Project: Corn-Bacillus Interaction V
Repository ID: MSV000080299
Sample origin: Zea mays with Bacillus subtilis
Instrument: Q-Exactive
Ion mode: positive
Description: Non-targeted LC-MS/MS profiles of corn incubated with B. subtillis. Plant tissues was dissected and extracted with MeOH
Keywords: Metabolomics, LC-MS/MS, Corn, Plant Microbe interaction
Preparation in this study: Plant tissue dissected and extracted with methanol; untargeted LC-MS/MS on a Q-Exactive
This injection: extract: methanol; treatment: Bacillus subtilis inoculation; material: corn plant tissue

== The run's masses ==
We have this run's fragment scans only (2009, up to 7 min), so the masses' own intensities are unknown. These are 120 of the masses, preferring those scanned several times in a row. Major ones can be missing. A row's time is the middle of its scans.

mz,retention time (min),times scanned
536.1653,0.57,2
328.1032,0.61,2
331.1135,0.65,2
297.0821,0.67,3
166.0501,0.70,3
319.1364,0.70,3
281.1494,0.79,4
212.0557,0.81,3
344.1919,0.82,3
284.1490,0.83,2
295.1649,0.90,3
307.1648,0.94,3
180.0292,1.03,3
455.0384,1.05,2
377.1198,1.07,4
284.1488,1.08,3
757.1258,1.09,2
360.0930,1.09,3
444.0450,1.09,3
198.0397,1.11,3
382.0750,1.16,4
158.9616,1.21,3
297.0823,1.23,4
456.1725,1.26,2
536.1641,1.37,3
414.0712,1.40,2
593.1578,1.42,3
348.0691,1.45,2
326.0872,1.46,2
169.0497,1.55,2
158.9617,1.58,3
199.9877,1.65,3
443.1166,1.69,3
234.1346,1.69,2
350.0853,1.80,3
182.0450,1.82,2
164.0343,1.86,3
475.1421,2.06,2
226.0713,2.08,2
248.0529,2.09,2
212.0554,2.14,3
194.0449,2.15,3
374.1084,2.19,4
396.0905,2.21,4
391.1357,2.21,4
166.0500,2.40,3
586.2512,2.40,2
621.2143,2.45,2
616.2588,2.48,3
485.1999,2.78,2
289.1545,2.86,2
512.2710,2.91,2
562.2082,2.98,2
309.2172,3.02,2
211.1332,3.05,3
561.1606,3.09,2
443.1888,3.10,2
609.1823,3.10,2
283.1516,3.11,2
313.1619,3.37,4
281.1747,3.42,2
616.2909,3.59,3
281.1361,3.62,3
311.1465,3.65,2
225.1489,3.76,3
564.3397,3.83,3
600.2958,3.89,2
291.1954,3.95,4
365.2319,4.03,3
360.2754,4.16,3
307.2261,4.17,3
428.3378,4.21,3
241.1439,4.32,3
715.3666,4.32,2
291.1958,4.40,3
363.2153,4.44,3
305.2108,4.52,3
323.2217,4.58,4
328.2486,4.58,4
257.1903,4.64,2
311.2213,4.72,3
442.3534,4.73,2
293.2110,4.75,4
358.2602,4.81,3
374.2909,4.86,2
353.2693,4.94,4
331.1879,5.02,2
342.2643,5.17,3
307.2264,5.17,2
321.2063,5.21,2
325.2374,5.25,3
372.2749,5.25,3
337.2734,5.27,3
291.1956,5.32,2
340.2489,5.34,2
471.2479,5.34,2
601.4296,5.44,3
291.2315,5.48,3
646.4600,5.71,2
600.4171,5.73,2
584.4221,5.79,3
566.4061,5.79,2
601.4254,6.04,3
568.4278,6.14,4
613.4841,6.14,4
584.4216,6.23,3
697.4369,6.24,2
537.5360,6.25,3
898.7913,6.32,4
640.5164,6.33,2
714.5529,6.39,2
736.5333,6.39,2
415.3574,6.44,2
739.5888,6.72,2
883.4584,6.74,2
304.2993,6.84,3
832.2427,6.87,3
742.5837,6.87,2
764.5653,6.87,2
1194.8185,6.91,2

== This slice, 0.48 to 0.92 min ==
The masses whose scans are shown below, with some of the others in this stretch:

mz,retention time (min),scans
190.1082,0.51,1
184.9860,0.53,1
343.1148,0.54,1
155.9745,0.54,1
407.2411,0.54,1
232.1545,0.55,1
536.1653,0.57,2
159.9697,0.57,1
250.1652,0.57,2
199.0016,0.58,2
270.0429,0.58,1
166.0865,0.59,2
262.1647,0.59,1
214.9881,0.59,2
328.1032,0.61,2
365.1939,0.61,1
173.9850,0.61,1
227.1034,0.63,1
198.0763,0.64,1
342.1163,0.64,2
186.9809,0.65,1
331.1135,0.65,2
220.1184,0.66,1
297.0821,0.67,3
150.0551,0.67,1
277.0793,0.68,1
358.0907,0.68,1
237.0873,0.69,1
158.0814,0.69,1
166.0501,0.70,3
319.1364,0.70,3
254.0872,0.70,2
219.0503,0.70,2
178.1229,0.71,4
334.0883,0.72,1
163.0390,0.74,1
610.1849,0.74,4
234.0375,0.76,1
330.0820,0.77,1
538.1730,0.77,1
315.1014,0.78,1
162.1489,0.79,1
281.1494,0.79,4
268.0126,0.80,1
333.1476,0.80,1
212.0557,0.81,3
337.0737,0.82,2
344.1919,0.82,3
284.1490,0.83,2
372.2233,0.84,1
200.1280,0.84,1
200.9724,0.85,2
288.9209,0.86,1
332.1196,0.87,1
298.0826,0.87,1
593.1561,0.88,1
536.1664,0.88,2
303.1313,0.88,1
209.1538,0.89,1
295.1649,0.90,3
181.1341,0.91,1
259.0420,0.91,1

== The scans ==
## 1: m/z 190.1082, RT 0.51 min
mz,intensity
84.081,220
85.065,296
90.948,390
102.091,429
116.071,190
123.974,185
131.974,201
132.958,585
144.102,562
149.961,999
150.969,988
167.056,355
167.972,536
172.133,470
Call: Best ion formula, uncertain: C8H16NO4+. Some main peaks are unassigned, so the spectrum may be mixed.

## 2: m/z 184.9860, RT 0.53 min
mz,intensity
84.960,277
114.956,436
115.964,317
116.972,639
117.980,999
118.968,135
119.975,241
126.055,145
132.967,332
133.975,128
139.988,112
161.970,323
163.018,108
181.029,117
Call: Reads as inorganic or metal-containing ion.

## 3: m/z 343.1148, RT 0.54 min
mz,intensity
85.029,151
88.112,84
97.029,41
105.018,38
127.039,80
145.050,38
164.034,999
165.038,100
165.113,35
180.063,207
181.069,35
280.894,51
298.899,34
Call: Ion C14H19N2O8+, likely [M+NH4]+ of C14H15NO8; structure open.
Peak formulas, by exact mass:
- 85.029 C4H5O2+
- 88.112 C5H14N+
- 97.029 C5H5O2+
- 127.039 C6H7O3+
- 164.034 C8H6NO3+

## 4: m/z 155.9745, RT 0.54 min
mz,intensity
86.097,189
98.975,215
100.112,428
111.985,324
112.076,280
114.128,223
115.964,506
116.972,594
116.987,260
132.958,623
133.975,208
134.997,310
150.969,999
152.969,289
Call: Precursor loses CO2 to 111.985. No confident formula. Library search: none.

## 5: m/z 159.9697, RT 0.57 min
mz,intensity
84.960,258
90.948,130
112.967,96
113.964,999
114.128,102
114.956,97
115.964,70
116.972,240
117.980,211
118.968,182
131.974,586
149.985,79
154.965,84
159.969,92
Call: Reads as inorganic or metal-containing ion.

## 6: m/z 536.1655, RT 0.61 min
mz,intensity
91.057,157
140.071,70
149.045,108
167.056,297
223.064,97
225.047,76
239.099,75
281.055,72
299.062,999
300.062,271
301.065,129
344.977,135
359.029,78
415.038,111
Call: Reads as siloxane background ion.

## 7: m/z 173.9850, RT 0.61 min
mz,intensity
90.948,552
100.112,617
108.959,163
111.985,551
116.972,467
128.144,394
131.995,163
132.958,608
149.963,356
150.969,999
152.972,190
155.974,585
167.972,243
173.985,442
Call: Precursor loses H2O to 155.974. No confident formula. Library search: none.

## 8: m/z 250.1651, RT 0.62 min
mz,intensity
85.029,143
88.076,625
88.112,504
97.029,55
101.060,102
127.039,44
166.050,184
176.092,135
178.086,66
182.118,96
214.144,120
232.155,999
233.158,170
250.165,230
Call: Ion C11H24NO5+, likely [M+H]+ of C11H23NO5; structure open.
Ranked candidates for C11H23NO5 [M+H]+:
- 3-[butyl(methyl)amino]-6-(hydroxymethyl)oxane-2,4,5-triol, CCCCN(C)C1C(O)OC(CO)C(O)C1O (15%)
- none of these (85%)
Peak formulas, by exact mass:
- 85.029 C4H5O2+
- 88.076 C4H10NO+
- 88.112 C5H14N+
- 97.029 C5H5O2+
- 101.060 C5H9O2+
- 127.039 C6H7O3+
- 176.092 C7H14NO4+ (C4H10O lost)
- 182.118 C10H16NO2+
- 214.144 C11H20NO3+ (2 H2O lost)
- 232.155 C11H22NO4+ (H2O lost)
- 250.165 C11H24NO5+ (precursor)

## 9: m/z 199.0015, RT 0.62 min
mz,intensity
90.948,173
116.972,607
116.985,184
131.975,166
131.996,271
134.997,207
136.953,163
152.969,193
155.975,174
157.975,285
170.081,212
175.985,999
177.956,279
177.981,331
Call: Reads as inorganic or metal-containing ion.

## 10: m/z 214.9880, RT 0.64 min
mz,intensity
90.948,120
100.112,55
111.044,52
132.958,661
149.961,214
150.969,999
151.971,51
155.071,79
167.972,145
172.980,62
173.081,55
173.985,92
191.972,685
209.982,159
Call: Reads as inorganic or metal-containing ion.

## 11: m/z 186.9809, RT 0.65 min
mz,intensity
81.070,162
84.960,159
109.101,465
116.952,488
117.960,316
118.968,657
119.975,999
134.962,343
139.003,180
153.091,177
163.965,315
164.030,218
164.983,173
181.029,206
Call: No confident formula. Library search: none.

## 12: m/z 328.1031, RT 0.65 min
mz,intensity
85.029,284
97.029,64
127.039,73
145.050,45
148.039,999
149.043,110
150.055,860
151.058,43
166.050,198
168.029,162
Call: Ion C14H18NO8+, likely [M+H]+ of C14H17NO8; structure open.
Peak formulas, by exact mass:
- 85.029 C4H5O2+
- 97.029 C5H5O2+
- 127.039 C6H7O3+
- 145.050 C6H9O4+
- 148.039 C8H6NO2+
- 150.055 C8H8NO2+
- 166.050 C8H8NO3+
- 168.029 C7H6NO4+

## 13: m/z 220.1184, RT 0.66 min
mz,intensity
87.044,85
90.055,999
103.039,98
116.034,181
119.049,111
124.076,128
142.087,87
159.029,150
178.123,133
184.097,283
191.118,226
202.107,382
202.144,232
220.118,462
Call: C9H17NO5, [M+H]+: pantothenic acid or an isomer (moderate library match). CC(C)(CO)C(O)C(=O)NCCC(=O)O.
Peak formulas, by exact mass:
- 90.055 C3H8NO2+
- 116.034 C4H6NO3+
- 124.076 C7H10NO+
- 142.087 C7H12NO2+ (C2H6O3 lost)
- 184.097 C9H14NO3+ (2 H2O lost)
- 202.107 C9H16NO4+ (H2O lost)
- 220.118 C9H18NO5+ (precursor)

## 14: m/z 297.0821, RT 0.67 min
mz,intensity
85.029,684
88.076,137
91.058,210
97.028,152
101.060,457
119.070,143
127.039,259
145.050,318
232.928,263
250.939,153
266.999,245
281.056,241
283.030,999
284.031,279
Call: Ion C10H17O10+, likely [M+H]+ of C10H16O10; structure open. Some main peaks are unassigned, so the spectrum may be mixed.

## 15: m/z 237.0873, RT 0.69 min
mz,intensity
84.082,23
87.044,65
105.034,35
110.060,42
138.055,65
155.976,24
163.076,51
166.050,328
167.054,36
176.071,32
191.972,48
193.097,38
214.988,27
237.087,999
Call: Best ion formula, uncertain: C11H13N2O4+.
Peak formulas, by exact mass:
- 84.082 C5H10N+
- 87.044 C4H7O2+
- 105.034 C7H5O+
- 110.060 C6H8NO+
- 138.055 C7H8NO2+ (C4H5NO2 lost)
- 163.076 C10H11O2+ (CH2N2O2 lost)
- 166.050 C8H8NO3+ (C3H5NO lost)
- 176.071 C10H10NO2+ (CH3NO2 lost)
- 193.097 C10H13N2O2+ (CO2 lost)
- 237.087 C11H13N2O4+ (precursor)

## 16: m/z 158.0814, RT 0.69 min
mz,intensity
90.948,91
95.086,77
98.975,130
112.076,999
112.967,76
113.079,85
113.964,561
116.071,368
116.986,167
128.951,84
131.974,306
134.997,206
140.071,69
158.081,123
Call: Composition C7H12NO3+; not identified further.

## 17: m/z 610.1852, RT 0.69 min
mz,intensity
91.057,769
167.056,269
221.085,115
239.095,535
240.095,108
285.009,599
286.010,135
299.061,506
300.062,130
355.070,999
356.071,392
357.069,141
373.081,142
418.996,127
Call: Reads as siloxane background ion.

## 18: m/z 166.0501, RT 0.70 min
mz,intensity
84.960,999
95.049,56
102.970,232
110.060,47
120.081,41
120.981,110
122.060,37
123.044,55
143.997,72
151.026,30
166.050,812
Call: Reads as calcium adduct ion (CaC2H12N3O3+).

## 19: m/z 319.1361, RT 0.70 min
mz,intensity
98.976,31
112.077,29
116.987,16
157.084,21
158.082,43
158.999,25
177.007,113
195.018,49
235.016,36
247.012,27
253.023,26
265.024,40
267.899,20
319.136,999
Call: Best ion formula, uncertain: C12H24NaO8+. This scan alone may not settle the call.

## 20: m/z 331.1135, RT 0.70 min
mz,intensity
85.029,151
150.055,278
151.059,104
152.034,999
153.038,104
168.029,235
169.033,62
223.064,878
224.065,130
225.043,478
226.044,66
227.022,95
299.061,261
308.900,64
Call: Ion C13H19N2O8+, likely [M+NH4]+ of C13H15NO8; structure open.

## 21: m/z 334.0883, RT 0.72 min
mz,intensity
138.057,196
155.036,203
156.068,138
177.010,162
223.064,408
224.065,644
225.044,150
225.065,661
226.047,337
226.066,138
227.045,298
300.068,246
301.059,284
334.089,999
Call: Best ion formula, uncertain: C14H17NNaO7+. This ion alone may not settle the call.

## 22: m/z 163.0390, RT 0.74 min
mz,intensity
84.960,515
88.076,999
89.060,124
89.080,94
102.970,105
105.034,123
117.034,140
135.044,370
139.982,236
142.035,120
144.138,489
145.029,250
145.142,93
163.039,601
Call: Ion C9H7O3+, likely [M+H]+ of C9H6O3; structure open. Some main peaks are unassigned, so the spectrum may be mixed.

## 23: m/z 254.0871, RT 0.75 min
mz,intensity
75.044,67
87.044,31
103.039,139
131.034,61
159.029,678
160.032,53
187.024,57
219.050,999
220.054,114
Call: Ion C8H16NO8+, likely [M+NH4]+ of C8H12O8; structure open.
Ranked candidates for C8H12O8 [M+NH4]+:
- COC(=O)C(O)C(O)(C(=O)OC)C(=O)OC (in silico) (13%)
- COC(=O)C(O)C(O)(CC(=O)O)C(=O)OC (9%)
- none of these (78%)
Peak formulas, by exact mass:
- 75.044 C3H7O2+
- 103.039 C4H7O3+
- 131.034 C5H7O4+
- 159.029 C6H7O5+
- 187.024 C7H7O6+
- 219.050 C8H11O7+ (H2O + NH3 lost)

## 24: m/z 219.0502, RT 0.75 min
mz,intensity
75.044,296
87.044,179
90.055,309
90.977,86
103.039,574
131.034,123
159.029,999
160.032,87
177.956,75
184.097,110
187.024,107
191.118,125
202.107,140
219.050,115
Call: Appears at about the same time as scan 23, and the two masses fit one molecule, C8H12O8, as [M+NH4]+ there and [M+H-H2O]+ here. That would make the ion C8H11O7+.
Peak formulas, by exact mass:
- 75.044 C3H7O2+
- 87.044 C4H7O2+
- 103.039 C4H7O3+
- 131.034 C5H7O4+ (C3H4O3 lost)
- 159.029 C6H7O5+ (C2H4O2 lost)
- 187.024 C7H7O6+ (CH4O lost)
- 219.050 C8H11O7+ (precursor)

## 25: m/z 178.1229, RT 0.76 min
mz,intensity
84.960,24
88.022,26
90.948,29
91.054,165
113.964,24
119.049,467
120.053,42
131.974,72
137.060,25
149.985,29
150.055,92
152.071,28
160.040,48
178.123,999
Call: Composition C11H16NO+; not identified further. This scan alone may not settle the call.
Peak formulas, by exact mass:
- 91.054 C7H7+ (C4H9NO lost)
- 119.049 C8H7O+ (C3H9N lost)
- 178.123 C11H16NO+ (precursor)

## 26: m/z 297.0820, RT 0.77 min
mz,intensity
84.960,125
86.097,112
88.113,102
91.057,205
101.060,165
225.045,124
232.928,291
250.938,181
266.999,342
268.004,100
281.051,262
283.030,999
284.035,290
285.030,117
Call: Low-mass fragments fit 88.113 C5H14N+, 86.097 C5H12N+. No confident formula. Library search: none.

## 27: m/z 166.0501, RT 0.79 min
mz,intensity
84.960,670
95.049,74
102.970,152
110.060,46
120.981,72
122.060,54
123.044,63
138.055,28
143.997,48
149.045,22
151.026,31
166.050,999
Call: Best ion formula, uncertain: C8H8NO3+. May be an in-source fragment.

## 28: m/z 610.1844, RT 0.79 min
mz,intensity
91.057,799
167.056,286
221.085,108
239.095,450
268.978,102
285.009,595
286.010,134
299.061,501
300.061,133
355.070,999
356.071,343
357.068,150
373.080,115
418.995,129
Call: Reads as siloxane background ion.

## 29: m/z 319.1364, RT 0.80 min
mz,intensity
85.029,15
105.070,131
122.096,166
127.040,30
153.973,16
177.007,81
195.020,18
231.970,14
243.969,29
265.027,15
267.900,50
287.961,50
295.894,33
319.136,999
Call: Best ion formula, uncertain: C12H24NaO8+. This scan alone may not settle the call.

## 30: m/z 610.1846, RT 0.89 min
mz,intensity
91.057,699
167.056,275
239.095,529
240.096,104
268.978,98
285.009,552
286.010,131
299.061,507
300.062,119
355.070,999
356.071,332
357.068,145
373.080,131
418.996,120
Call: Reads as siloxane background ion.

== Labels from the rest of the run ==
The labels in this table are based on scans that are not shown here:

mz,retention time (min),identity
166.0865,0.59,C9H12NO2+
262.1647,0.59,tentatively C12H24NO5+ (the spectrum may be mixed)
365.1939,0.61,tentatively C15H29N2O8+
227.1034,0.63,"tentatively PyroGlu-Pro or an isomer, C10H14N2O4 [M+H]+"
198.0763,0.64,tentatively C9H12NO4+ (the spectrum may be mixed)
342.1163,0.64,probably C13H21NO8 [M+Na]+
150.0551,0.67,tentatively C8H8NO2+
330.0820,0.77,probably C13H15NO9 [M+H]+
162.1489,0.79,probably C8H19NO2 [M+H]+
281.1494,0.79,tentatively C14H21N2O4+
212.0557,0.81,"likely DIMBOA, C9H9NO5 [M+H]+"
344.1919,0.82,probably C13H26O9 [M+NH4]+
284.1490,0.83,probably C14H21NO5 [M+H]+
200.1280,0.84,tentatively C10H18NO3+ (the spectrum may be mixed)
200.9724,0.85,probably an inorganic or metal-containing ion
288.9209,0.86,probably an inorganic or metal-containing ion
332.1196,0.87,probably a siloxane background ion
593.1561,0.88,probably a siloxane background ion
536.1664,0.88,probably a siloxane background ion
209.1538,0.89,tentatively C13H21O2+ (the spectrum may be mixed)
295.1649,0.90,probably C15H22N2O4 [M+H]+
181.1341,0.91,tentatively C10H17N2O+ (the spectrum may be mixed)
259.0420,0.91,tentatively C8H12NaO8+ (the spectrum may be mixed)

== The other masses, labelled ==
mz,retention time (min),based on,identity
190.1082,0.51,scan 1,tentatively C8H16NO4+ (the spectrum may be mixed)
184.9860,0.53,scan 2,probably an inorganic or metal-containing ion
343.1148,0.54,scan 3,probably C14H15NO8 [M+NH4]+
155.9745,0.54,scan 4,unlabelled
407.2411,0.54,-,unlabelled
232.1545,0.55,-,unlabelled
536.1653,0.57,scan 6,probably a siloxane background ion
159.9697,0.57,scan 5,probably an inorganic or metal-containing ion
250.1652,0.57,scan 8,probably C11H23NO5 [M+H]+
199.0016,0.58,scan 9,probably an inorganic or metal-containing ion
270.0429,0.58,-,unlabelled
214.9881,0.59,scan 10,probably an inorganic or metal-containing ion
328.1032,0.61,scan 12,probably C14H17NO8 [M+H]+
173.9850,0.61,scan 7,unlabelled
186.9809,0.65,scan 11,unlabelled
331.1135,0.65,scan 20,probably C13H15NO8 [M+NH4]+
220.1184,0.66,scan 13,"tentatively pantothenic acid or an isomer, C9H17NO5 [M+H]+"
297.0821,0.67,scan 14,probably C10H16O10 [M+H]+ (the spectrum may be mixed)
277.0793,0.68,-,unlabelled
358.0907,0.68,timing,probably [M+K]+ of the molecule that gives 342.1163 (C13H21NO8)
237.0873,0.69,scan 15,tentatively C11H13N2O4+
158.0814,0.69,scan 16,probably C7H12NO3+
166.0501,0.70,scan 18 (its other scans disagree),probably a calcium adduct ion
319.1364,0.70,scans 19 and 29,tentatively C12H24NaO8+
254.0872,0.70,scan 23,probably C8H12O8 [M+NH4]+
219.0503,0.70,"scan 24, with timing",probably [M+H-H2O]+ of the molecule that gives 254.0872 (C8H12O8)
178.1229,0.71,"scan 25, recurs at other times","probably C11H16NO+ (perhaps background, or a peak's tail)"
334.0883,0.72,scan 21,tentatively C14H17NNaO7+
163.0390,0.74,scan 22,probably C9H6O3 [M+H]+ (the spectrum may be mixed)
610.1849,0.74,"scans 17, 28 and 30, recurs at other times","probably a siloxane background ion (perhaps background, or a peak's tail)"
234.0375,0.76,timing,probably [M+Na]+ of the molecule that gives 212.0557 (likely DIMBOA)
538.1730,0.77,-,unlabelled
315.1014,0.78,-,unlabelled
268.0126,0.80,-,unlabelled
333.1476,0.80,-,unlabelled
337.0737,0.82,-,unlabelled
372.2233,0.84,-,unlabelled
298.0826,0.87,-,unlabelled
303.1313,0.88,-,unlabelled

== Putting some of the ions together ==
- At 0.64 min, 2 masses probably come from one molecule, C13H21NO8: 342.1163 [M+Na]+ and 358.0907 [M+K]+.
- At 0.70 min, 2 masses probably come from one molecule, C8H12O8: 254.0872 [M+NH4]+ and 219.0503 [M+H-H2O]+.
- At 0.81 min, 2 masses probably come from one molecule, likely DIMBOA (C9H9NO5): 212.0557 [M+H]+ and 234.0375 [M+Na]+.